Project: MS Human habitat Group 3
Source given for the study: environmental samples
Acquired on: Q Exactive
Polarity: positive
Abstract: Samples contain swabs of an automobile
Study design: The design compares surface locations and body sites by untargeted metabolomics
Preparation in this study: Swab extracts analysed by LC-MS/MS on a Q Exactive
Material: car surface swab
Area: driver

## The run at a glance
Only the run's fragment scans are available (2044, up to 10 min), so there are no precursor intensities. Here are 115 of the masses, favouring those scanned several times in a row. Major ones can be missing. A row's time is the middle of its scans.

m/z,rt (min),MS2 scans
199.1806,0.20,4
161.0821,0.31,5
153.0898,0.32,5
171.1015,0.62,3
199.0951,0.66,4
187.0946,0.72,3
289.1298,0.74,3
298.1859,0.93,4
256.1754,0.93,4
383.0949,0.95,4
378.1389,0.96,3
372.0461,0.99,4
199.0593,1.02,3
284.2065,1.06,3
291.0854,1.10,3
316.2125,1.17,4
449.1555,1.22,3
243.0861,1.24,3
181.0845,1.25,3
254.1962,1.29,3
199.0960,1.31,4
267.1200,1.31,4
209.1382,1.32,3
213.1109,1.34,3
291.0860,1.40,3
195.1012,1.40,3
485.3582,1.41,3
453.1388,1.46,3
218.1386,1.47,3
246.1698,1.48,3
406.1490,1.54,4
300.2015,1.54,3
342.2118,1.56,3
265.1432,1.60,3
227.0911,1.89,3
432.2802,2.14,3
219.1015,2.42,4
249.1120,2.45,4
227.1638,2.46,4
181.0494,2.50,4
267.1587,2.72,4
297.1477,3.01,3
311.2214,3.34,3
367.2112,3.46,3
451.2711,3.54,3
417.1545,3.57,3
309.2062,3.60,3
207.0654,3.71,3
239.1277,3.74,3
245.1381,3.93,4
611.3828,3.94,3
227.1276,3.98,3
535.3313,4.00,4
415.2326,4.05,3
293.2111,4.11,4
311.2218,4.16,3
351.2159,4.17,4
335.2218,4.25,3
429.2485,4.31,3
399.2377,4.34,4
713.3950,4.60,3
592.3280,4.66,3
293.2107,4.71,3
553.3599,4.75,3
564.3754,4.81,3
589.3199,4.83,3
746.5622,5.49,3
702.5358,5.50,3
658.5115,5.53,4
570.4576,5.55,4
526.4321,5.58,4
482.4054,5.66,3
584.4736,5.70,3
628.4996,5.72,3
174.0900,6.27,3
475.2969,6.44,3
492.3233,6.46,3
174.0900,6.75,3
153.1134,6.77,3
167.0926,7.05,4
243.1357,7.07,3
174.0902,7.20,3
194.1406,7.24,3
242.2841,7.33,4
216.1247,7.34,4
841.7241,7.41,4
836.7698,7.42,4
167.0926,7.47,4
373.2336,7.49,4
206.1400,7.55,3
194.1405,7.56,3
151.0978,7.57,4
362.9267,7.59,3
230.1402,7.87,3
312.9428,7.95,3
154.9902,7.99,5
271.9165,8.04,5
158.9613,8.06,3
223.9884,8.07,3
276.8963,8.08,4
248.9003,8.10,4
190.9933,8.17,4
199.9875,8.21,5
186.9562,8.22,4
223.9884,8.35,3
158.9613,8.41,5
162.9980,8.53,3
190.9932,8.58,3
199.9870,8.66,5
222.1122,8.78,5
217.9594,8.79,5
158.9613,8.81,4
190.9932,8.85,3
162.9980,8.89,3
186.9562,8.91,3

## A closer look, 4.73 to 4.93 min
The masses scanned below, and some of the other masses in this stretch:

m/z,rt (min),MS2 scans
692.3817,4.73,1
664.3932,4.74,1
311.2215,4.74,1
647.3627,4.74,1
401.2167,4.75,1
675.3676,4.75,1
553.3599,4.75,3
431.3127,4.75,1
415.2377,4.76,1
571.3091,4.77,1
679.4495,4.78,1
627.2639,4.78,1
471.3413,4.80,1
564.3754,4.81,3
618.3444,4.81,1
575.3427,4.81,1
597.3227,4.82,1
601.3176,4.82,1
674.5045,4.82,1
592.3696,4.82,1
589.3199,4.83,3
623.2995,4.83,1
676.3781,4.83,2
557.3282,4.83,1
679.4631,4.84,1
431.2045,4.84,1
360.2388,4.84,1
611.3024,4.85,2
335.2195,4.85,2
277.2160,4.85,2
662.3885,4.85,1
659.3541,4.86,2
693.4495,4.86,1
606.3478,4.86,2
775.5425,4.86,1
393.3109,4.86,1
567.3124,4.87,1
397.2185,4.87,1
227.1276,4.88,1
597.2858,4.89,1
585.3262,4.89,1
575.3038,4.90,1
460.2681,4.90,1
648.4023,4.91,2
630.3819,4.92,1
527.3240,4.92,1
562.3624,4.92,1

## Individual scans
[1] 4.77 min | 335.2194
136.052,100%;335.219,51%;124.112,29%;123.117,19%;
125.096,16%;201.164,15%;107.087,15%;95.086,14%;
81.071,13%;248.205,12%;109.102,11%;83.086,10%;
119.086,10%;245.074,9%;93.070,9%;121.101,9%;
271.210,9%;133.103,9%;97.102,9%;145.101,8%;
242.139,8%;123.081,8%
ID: Fragments with one fitting formula: 124.112 C8H14N+, 123.117 C9H15+, 123.081 C8H11O+, 121.101 C9H13+, 119.086 C9H11+, 109.102 C8H13+, 97.102 C7H13+, 95.086 C7H11+, 93.070 C7H9+, 83.086 C6H11+.

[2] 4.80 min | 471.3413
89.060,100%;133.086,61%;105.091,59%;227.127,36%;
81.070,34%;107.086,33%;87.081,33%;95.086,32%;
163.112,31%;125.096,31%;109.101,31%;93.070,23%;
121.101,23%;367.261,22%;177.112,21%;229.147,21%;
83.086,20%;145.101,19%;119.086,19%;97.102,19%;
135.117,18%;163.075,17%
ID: Best ion formula, uncertain: C28H48NaO4+. Another ion of the same compound would help confirm this.
Peak assignments: 81.070: C6H9+; 83.086: C6H11+; 87.081: C5H11O+; 93.070: C7H9+; 95.086: C7H11+; 97.102: C7H13+; 105.091: C5H13O2+; 107.086: C8H11+; 109.101: C8H13+; 119.086: C9H11+; 121.101: C9H13+; 125.096: C8H13O+; 135.117: C10H15+; 145.101: C11H13+; 163.075: C10H11O2+; 163.112: C11H15O+; 227.127: C12H19O4+; 367.261: C23H36NaO2+

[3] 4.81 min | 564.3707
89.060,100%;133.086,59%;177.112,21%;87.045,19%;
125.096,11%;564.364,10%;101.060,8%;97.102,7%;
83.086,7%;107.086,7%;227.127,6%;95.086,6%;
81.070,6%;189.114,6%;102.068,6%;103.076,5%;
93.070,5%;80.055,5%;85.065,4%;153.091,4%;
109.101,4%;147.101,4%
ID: Ion C28H54NO10+, likely [M+NH4]+ of C28H50O10; structure open. This scan alone may not settle the call.
Peak assignments: 81.070: C6H9+; 83.086: C6H11+; 85.065: C5H9O+; 87.045: C4H7O2+; 89.060: C4H9O2+; 93.070: C7H9+; 95.086: C7H11+; 97.102: C7H13+; 101.060: C5H9O2+; 103.076: C5H11O2+; 107.086: C8H11+; 109.101: C8H13+; 125.096: C8H13O+; 147.101: C7H15O3+; 153.091: C9H13O2+; 177.112: C8H17O4+; 227.127: C12H19O4+

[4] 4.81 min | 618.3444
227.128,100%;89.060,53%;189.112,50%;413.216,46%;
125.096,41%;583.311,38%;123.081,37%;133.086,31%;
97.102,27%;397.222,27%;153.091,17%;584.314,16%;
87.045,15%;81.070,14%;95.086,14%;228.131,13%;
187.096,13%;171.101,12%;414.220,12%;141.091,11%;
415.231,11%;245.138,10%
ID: Best ion formula, uncertain: C30H52NO12+. Another ion of the same compound would help confirm this.
Peak assignments: 81.070: C6H9+; 87.045: C4H7O2+; 89.060: C4H9O2+; 95.086: C7H11+; 97.102: C7H13+; 123.081: C8H11O+; 125.096: C8H13O+; 141.091: C8H13O2+; 153.091: C9H13O2+; 171.101: C9H15O3+; 187.096: C9H15O4+; 189.112: C9H17O4+; 227.128: C12H19O4+; 245.138: C12H21O5+; 397.222: C21H33O7+; 413.216: C21H33O8+; 415.231: C21H35O8+; 583.311: C30H47O11+ loss of H2O + NH3

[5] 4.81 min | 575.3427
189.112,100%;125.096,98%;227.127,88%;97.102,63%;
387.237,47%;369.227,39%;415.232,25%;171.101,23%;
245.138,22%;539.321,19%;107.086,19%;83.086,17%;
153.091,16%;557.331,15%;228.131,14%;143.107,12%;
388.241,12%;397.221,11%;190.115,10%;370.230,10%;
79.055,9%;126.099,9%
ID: Best ion formula, uncertain: C29H51O11+.
Peak assignments: 79.055: C6H7+; 83.086: C6H11+; 97.102: C7H13+; 107.086: C8H11+; 125.096: C8H13O+; 143.107: C8H15O2+; 153.091: C9H13O2+; 171.101: C9H15O3+; 189.112: C9H17O4+; 227.127: C12H19O4+; 245.138: C12H21O5+; 369.227: C20H33O6+; 387.237: C20H35O7+; 397.221: C21H33O7+; 415.232: C21H35O8+; 539.321: C29H47O9+ loss of 2 H2O; 557.331: C29H49O10+ loss of H2O

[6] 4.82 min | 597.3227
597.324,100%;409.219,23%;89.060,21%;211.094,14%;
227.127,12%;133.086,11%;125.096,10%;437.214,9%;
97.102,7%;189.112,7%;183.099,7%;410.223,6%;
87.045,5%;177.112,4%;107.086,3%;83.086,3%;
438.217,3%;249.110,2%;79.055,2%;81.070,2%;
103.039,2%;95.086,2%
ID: Best ion formula, uncertain: C29H50NaO11+.
Peak assignments: 79.055: C6H7+; 81.070: C6H9+; 83.086: C6H11+; 87.045: C4H7O2+; 89.060: C4H9O2+; 95.086: C7H11+; 97.102: C7H13+; 103.039: C4H7O3+; 107.086: C8H11+; 125.096: C8H13O+; 177.112: C8H17O4+; 183.099: C8H16NaO3+; 189.112: C9H17O4+; 211.094: C9H16NaO4+; 227.127: C12H19O4+; 249.110: C12H18NaO4+; 409.219: C20H34NaO7+; 437.214: C21H34NaO8+; 597.324: C29H50NaO11+ precursor

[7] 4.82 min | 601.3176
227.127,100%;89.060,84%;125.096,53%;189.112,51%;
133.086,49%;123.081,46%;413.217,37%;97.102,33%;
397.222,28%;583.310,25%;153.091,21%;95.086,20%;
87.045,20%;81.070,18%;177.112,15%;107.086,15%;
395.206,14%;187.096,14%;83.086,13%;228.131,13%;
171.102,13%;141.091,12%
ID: Ion C30H49O12+, likely [M+H]+ of C30H48O12; structure open. This scan alone may not settle the call.
Peak assignments: 81.070: C6H9+; 83.086: C6H11+; 87.045: C4H7O2+; 89.060: C4H9O2+; 95.086: C7H11+; 97.102: C7H13+; 107.086: C8H11+; 123.081: C8H11O+; 125.096: C8H13O+; 141.091: C8H13O2+; 153.091: C9H13O2+; 171.102: C9H15O3+; 177.112: C8H17O4+; 187.096: C9H15O4+; 189.112: C9H17O4+; 227.127: C12H19O4+; 395.206: C21H31O7+; 397.222: C21H33O7+; 413.217: C21H33O8+; 583.310: C30H47O11+ loss of H2O

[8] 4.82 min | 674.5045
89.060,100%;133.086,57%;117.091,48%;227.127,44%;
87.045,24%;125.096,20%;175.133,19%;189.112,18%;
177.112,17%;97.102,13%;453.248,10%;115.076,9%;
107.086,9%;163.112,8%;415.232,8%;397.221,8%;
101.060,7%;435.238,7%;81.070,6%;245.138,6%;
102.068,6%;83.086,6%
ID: Best ion formula, uncertain: C33H72NO12+.
Peak assignments: 81.070: C6H9+; 83.086: C6H11+; 87.045: C4H7O2+; 89.060: C4H9O2+; 97.102: C7H13+; 101.060: C5H9O2+; 107.086: C8H11+; 115.076: C6H11O2+; 117.091: C6H13O2+; 125.096: C8H13O+; 163.112: C11H15O+; 175.133: C9H19O3+; 177.112: C8H17O4+; 189.112: C9H17O4+; 227.127: C12H19O4+; 245.138: C12H21O5+
Chance of each structure for C33H68O12 [M+NH4]+: CCCCCCCCCCCOCCOCCOCCOCCOCCOCCOCCOCCOCCOCCOCCO, p=0.14; something else, p=0.86

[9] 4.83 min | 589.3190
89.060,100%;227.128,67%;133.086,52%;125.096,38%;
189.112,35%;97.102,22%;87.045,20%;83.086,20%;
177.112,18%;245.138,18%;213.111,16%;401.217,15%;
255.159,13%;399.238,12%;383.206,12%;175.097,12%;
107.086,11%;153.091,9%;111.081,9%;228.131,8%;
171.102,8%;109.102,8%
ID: Best ion formula, uncertain: C29H49O12+.
Peak assignments: 83.086: C6H11+; 87.045: C4H7O2+; 89.060: C4H9O2+; 97.102: C7H13+; 107.086: C8H11+; 109.102: C8H13+; 111.081: C7H11O+; 125.096: C8H13O+; 153.091: C9H13O2+; 171.102: C9H15O3+; 175.097: C8H15O4+; 177.112: C8H17O4+; 189.112: C9H17O4+; 213.111: C11H17O4+; 227.128: C12H19O4+; 245.138: C12H21O5+; 255.159: C14H23O4+; 383.206: C20H31O7+; 399.238: C21H35O7+; 401.217: C20H33O8+

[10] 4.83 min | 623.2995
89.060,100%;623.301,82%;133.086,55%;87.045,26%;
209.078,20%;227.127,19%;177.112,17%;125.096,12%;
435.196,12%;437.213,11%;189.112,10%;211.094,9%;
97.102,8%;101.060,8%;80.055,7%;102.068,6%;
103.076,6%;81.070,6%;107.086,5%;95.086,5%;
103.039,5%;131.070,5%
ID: Comes out with scan 7, and the two masses fit one molecule, C30H48O12, as [M+H]+ there and [M+Na]+ here. So this ion is probably C30H48NaO12+.
Peak assignments: 81.070: C6H9+; 87.045: C4H7O2+; 89.060: C4H9O2+; 95.086: C7H11+; 97.102: C7H13+; 101.060: C5H9O2+; 103.039: C4H7O3+; 103.076: C5H11O2+; 107.086: C8H11+; 125.096: C8H13O+; 131.070: C6H11O3+; 177.112: C8H17O4+; 189.112: C9H17O4+; 209.078: C9H14NaO4+; 211.094: C9H16NaO4+; 227.127: C12H19O4+; 437.213: C21H34NaO8+; 623.301: C30H48NaO12+ precursor

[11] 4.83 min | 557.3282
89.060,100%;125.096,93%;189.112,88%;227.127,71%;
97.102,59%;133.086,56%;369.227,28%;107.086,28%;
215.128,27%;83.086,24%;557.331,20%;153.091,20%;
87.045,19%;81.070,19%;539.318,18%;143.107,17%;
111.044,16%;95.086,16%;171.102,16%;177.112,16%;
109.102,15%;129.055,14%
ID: Best ion formula, uncertain: C29H49O10+. Another ion of the same compound would help confirm this.
Peak assignments: 81.070: C6H9+; 83.086: C6H11+; 87.045: C4H7O2+; 89.060: C4H9O2+; 95.086: C7H11+; 97.102: C7H13+; 107.086: C8H11+; 109.102: C8H13+; 111.044: C6H7O2+; 125.096: C8H13O+; 129.055: C6H9O3+; 143.107: C8H15O2+; 153.091: C9H13O2+; 171.102: C9H15O3+; 177.112: C8H17O4+; 189.112: C9H17O4+; 215.128: C11H19O4+; 227.127: C12H19O4+; 369.227: C20H33O6+; 557.331: C29H49O10+ precursor

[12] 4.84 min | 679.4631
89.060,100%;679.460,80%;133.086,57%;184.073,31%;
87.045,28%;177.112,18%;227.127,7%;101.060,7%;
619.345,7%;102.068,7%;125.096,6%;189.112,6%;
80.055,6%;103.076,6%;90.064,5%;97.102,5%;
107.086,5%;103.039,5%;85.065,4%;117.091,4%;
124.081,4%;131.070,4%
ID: Fragments with one fitting formula: 125.096 C8H13O+, 103.076 C5H11O2+, 101.060 C5H9O2+, 97.102 C7H13+, 89.060 C4H9O2+, 87.045 C4H7O2+. Commonly read as 89.060 (polyethylene glycol unit), though other structures fit.

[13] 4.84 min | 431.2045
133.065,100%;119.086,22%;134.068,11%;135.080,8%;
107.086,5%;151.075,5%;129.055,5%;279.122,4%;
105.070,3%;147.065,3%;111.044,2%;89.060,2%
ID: Best ion formula, uncertain: C24H31O7+.
Peak assignments: 107.086: C8H11+; 119.086: C9H11+; 129.055: C6H9O3+; 133.065: C9H9O+; 135.080: C9H11O+; 151.075: C9H11O2+

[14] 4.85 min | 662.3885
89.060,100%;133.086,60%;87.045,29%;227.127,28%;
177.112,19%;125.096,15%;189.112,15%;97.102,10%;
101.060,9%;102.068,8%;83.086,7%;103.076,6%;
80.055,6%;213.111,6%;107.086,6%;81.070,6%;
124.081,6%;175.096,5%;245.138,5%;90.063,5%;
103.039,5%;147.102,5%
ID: Tentative formulas, best first: C36H56NO10+, score 0.51. Assuming C36H56NO10+: peaks explained: 245.138 C12H21O5+, 227.127 C12H19O4+, 213.111 C11H17O4+, 189.112 C9H17O4+, 175.096 C8H15O4+, 147.102 C7H15O3+, 125.096 C8H13O+, 107.086 C8H11+, 103.076 C5H11O2+, 103.039 C4H7O3+, 101.060 C5H9O2+, 97.102 C7H13+, 87.045 C4H7O2+, 83.086 C6H11+, 81.070 C6H9+.

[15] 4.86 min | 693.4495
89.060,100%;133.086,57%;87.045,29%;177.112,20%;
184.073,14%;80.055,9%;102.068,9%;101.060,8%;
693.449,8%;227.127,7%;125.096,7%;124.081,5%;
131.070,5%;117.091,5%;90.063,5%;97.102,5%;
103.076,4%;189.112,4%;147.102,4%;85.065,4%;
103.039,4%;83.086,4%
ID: Fragments with one fitting formula: 125.096 C8H13O+, 101.060 C5H9O2+, 89.060 C4H9O2+, 87.045 C4H7O2+. Commonly read as 89.060 (polyethylene glycol unit), though other structures fit. Tentative formulas, best first: C39H66O8P+, score 0.45.

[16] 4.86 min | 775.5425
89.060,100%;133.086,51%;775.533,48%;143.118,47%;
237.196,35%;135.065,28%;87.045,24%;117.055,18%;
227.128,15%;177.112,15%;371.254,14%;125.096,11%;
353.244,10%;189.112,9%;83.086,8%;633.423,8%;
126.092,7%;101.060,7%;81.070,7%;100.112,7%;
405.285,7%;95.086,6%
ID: Fragments with one fitting formula: 126.092 C7H12NO+, 117.055 C5H9O3+, 101.060 C5H9O2+, 100.112 C6H14N+, 95.086 C7H11+, 89.060 C4H9O2+, 87.045 C4H7O2+, 83.086 C6H11+, 81.070 C6H9+. Commonly read as 89.060 (polyethylene glycol unit), though other structures fit.

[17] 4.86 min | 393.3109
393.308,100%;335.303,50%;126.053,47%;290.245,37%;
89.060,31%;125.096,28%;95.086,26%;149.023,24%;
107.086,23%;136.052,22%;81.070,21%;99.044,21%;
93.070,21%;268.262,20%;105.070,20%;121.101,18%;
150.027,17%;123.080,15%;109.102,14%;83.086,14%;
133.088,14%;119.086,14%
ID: Tentatively Myristamidopropyl betaine, CCCCCCCCCCCCCC(=O)NCCC[N+](C)(C)CC(=O)[O-] or a related isomer (C21H42N2O3, [M+Na]+). Another ion of the same compound would help confirm this.
Peak assignments: 81.070: C6H9+; 83.086: C6H11+; 93.070: C7H9+; 95.086: C7H11+; 99.044: C5H7O2+; 105.070: C8H9+; 107.086: C8H11+; 109.102: C8H13+; 119.086: C9H11+; 121.101: C9H13+; 123.080: C8H11O+; 125.096: C8H13O+; 126.053: C4H9NNaO2+; 136.052: C8H8O2+•; 268.262: C17H34NO+; 290.245: C17H33NNaO+; 335.303: C19H40N2NaO+ loss of C2H2O2; 393.308: C21H42N2NaO3+ precursor

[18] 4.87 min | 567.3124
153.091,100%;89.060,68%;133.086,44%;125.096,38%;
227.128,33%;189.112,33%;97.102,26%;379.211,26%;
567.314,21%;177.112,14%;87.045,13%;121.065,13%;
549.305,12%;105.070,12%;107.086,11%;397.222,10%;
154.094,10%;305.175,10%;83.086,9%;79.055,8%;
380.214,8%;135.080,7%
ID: Best ion formula, uncertain: C28H48NaO10+. Another ion of the same compound would help confirm this.
Peak assignments: 79.055: C6H7+; 83.086: C6H11+; 87.045: C4H7O2+; 89.060: C4H9O2+; 97.102: C7H13+; 105.070: C8H9+; 107.086: C8H11+; 121.065: C8H9O+; 125.096: C8H13O+; 135.080: C9H11O+; 153.091: C9H13O2+; 177.112: C8H17O4+; 189.112: C9H17O4+; 227.128: C12H19O4+; 305.175: C18H25O4+; 549.305: C28H46NaO9+ loss of H2O; 567.314: C28H48NaO10+ precursor

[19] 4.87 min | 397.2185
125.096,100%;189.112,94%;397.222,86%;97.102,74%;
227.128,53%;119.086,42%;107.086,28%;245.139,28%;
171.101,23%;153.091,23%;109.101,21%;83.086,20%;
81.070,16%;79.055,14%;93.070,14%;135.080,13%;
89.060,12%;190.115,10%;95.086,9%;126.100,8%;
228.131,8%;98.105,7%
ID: Fragments with one fitting formula: 119.086 C9H11+, 109.101 C8H13+, 107.086 C8H11+, 97.102 C7H13+, 95.086 C7H11+, 93.070 C7H9+, 89.060 C4H9O2+, 83.086 C6H11+, 81.070 C6H9+, 79.055 C6H7+. Tentative formulas, best first: C19H34NaO7+, score 0.09.

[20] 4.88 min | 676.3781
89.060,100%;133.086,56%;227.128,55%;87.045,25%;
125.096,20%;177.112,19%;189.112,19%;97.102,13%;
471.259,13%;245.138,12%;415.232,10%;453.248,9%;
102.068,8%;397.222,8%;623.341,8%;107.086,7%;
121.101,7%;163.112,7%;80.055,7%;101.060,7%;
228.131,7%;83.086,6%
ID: Fragments with one fitting formula: 125.096 C8H13O+, 121.101 C9H13+, 107.086 C8H11+, 101.060 C5H9O2+, 97.102 C7H13+, 89.060 C4H9O2+, 87.045 C4H7O2+, 83.086 C6H11+. Commonly read as 89.060 (polyethylene glycol unit), though other structures fit.

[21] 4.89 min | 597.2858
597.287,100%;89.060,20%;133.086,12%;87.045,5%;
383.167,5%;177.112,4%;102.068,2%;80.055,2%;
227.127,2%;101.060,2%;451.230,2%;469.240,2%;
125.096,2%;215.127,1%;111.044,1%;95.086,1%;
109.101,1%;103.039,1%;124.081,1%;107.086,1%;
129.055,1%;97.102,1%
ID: Ion C28H46NaO12+, likely [M+Na]+ of C28H46O12; structure open. Another ion of the same compound would help confirm this.
Peak assignments: 87.045: C4H7O2+; 89.060: C4H9O2+; 95.086: C7H11+; 97.102: C7H13+; 101.060: C5H9O2+; 103.039: C4H7O3+; 107.086: C8H11+; 109.101: C8H13+; 111.044: C6H7O2+; 125.096: C8H13O+; 129.055: C6H9O3+; 177.112: C8H17O4+; 215.127: C11H19O4+; 227.127: C12H19O4+; 383.167: C17H28NaO8+; 451.230: C22H36NaO8+; 469.240: C22H38NaO9+; 597.287: C28H46NaO12+ precursor

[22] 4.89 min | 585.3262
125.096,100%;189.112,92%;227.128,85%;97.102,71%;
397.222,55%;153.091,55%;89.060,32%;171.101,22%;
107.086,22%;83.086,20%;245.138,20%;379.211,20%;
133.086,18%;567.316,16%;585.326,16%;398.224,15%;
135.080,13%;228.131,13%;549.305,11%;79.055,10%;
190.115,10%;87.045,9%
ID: Best ion formula, uncertain: C30H49O11+.
Peak assignments: 79.055: C6H7+; 83.086: C6H11+; 87.045: C4H7O2+; 89.060: C4H9O2+; 97.102: C7H13+; 107.086: C8H11+; 125.096: C8H13O+; 135.080: C9H11O+; 153.091: C9H13O2+; 171.101: C9H15O3+; 189.112: C9H17O4+; 227.128: C12H19O4+; 245.138: C12H21O5+; 379.211: C21H31O6+; 397.222: C21H33O7+; 549.305: C30H45O9+ loss of 2 H2O; 567.316: C30H47O10+ loss of H2O; 585.326: C30H49O11+ precursor

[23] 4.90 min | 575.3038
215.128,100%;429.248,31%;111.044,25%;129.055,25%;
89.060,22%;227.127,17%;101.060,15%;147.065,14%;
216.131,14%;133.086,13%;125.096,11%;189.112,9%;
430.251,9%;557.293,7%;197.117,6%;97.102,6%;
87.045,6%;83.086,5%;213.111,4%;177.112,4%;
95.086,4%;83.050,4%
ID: Elutes with scan 21, and together they fit one molecule, C28H46O12, as [M+Na]+ there and [M+H]+ here. That would make the ion C28H47O12+.
Peak assignments: 83.086: C6H11+; 87.045: C4H7O2+; 89.060: C4H9O2+; 97.102: C7H13+; 101.060: C5H9O2+; 111.044: C6H7O2+; 125.096: C8H13O+; 129.055: C6H9O3+; 147.065: C6H11O4+; 177.112: C8H17O4+; 189.112: C9H17O4+; 197.117: C11H17O3+; 213.111: C11H17O4+; 215.128: C11H19O4+; 227.127: C12H19O4+; 429.248: C22H37O8+; 557.293: C28H45O11+ loss of H2O

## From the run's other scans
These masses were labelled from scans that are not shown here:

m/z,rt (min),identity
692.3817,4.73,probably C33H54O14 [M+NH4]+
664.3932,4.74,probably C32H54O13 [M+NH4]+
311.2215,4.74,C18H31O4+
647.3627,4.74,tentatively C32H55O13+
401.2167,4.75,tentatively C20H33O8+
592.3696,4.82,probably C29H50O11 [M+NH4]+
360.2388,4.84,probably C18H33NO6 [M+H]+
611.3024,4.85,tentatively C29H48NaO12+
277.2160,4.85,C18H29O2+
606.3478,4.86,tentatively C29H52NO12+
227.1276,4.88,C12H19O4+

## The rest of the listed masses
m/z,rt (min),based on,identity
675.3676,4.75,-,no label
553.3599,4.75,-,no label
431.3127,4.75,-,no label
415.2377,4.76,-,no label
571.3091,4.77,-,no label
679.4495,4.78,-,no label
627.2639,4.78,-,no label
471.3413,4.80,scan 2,tentatively C28H48NaO4+
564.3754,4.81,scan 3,probably C28H50O10 [M+NH4]+
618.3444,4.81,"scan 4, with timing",probably [M+NH4]+ of the molecule that gives 601.3176 (C30H48O12)
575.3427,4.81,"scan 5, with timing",probably [M+H]+ of the molecule that gives 592.3696 (C29H50O11)
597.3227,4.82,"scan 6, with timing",probably [M+Na]+ of the molecule that gives 592.3696 (C29H50O11)
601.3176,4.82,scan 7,probably C30H48O12 [M+H]+
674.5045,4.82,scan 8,tentatively C33H72NO12+
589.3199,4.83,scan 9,tentatively C29H49O12+
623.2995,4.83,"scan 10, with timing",probably [M+Na]+ of the molecule that gives 601.3176 (C30H48O12)
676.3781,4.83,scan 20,no label
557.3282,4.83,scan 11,tentatively C29H49O10+
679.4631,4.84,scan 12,no label
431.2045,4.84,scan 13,tentatively C24H31O7+
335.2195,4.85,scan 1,no label
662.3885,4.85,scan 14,no label
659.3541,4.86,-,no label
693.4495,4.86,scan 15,no label
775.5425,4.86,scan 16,no label
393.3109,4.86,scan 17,"tentatively Myristamidopropyl betaine or an isomer, C21H42N2O3 [M+Na]+, usually a lab contaminant"
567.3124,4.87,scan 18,tentatively C28H48NaO10+
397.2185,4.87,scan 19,no label
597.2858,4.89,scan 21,probably C28H46O12 [M+Na]+
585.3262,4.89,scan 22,tentatively C30H49O11+
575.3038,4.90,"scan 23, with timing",probably [M+H]+ of the molecule that gives 597.2858 (C28H46O12)
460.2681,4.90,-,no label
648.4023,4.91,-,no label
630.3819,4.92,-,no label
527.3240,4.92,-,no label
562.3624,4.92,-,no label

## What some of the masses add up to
- At 4.82 min, 3 masses probably come from one molecule, C30H48O12: 601.3176 [M+H]+, 623.2995 [M+Na]+ and 618.3444 [M+NH4]+.
- At 4.82 min, 3 masses probably come from one molecule, C29H50O11: 592.3696 [M+NH4]+, 575.3427 [M+H]+ and 597.3227 [M+Na]+.
- At 4.89 min, 2 masses probably come from one molecule, C28H46O12: 597.2858 [M+Na]+ and 575.3038 [M+H]+.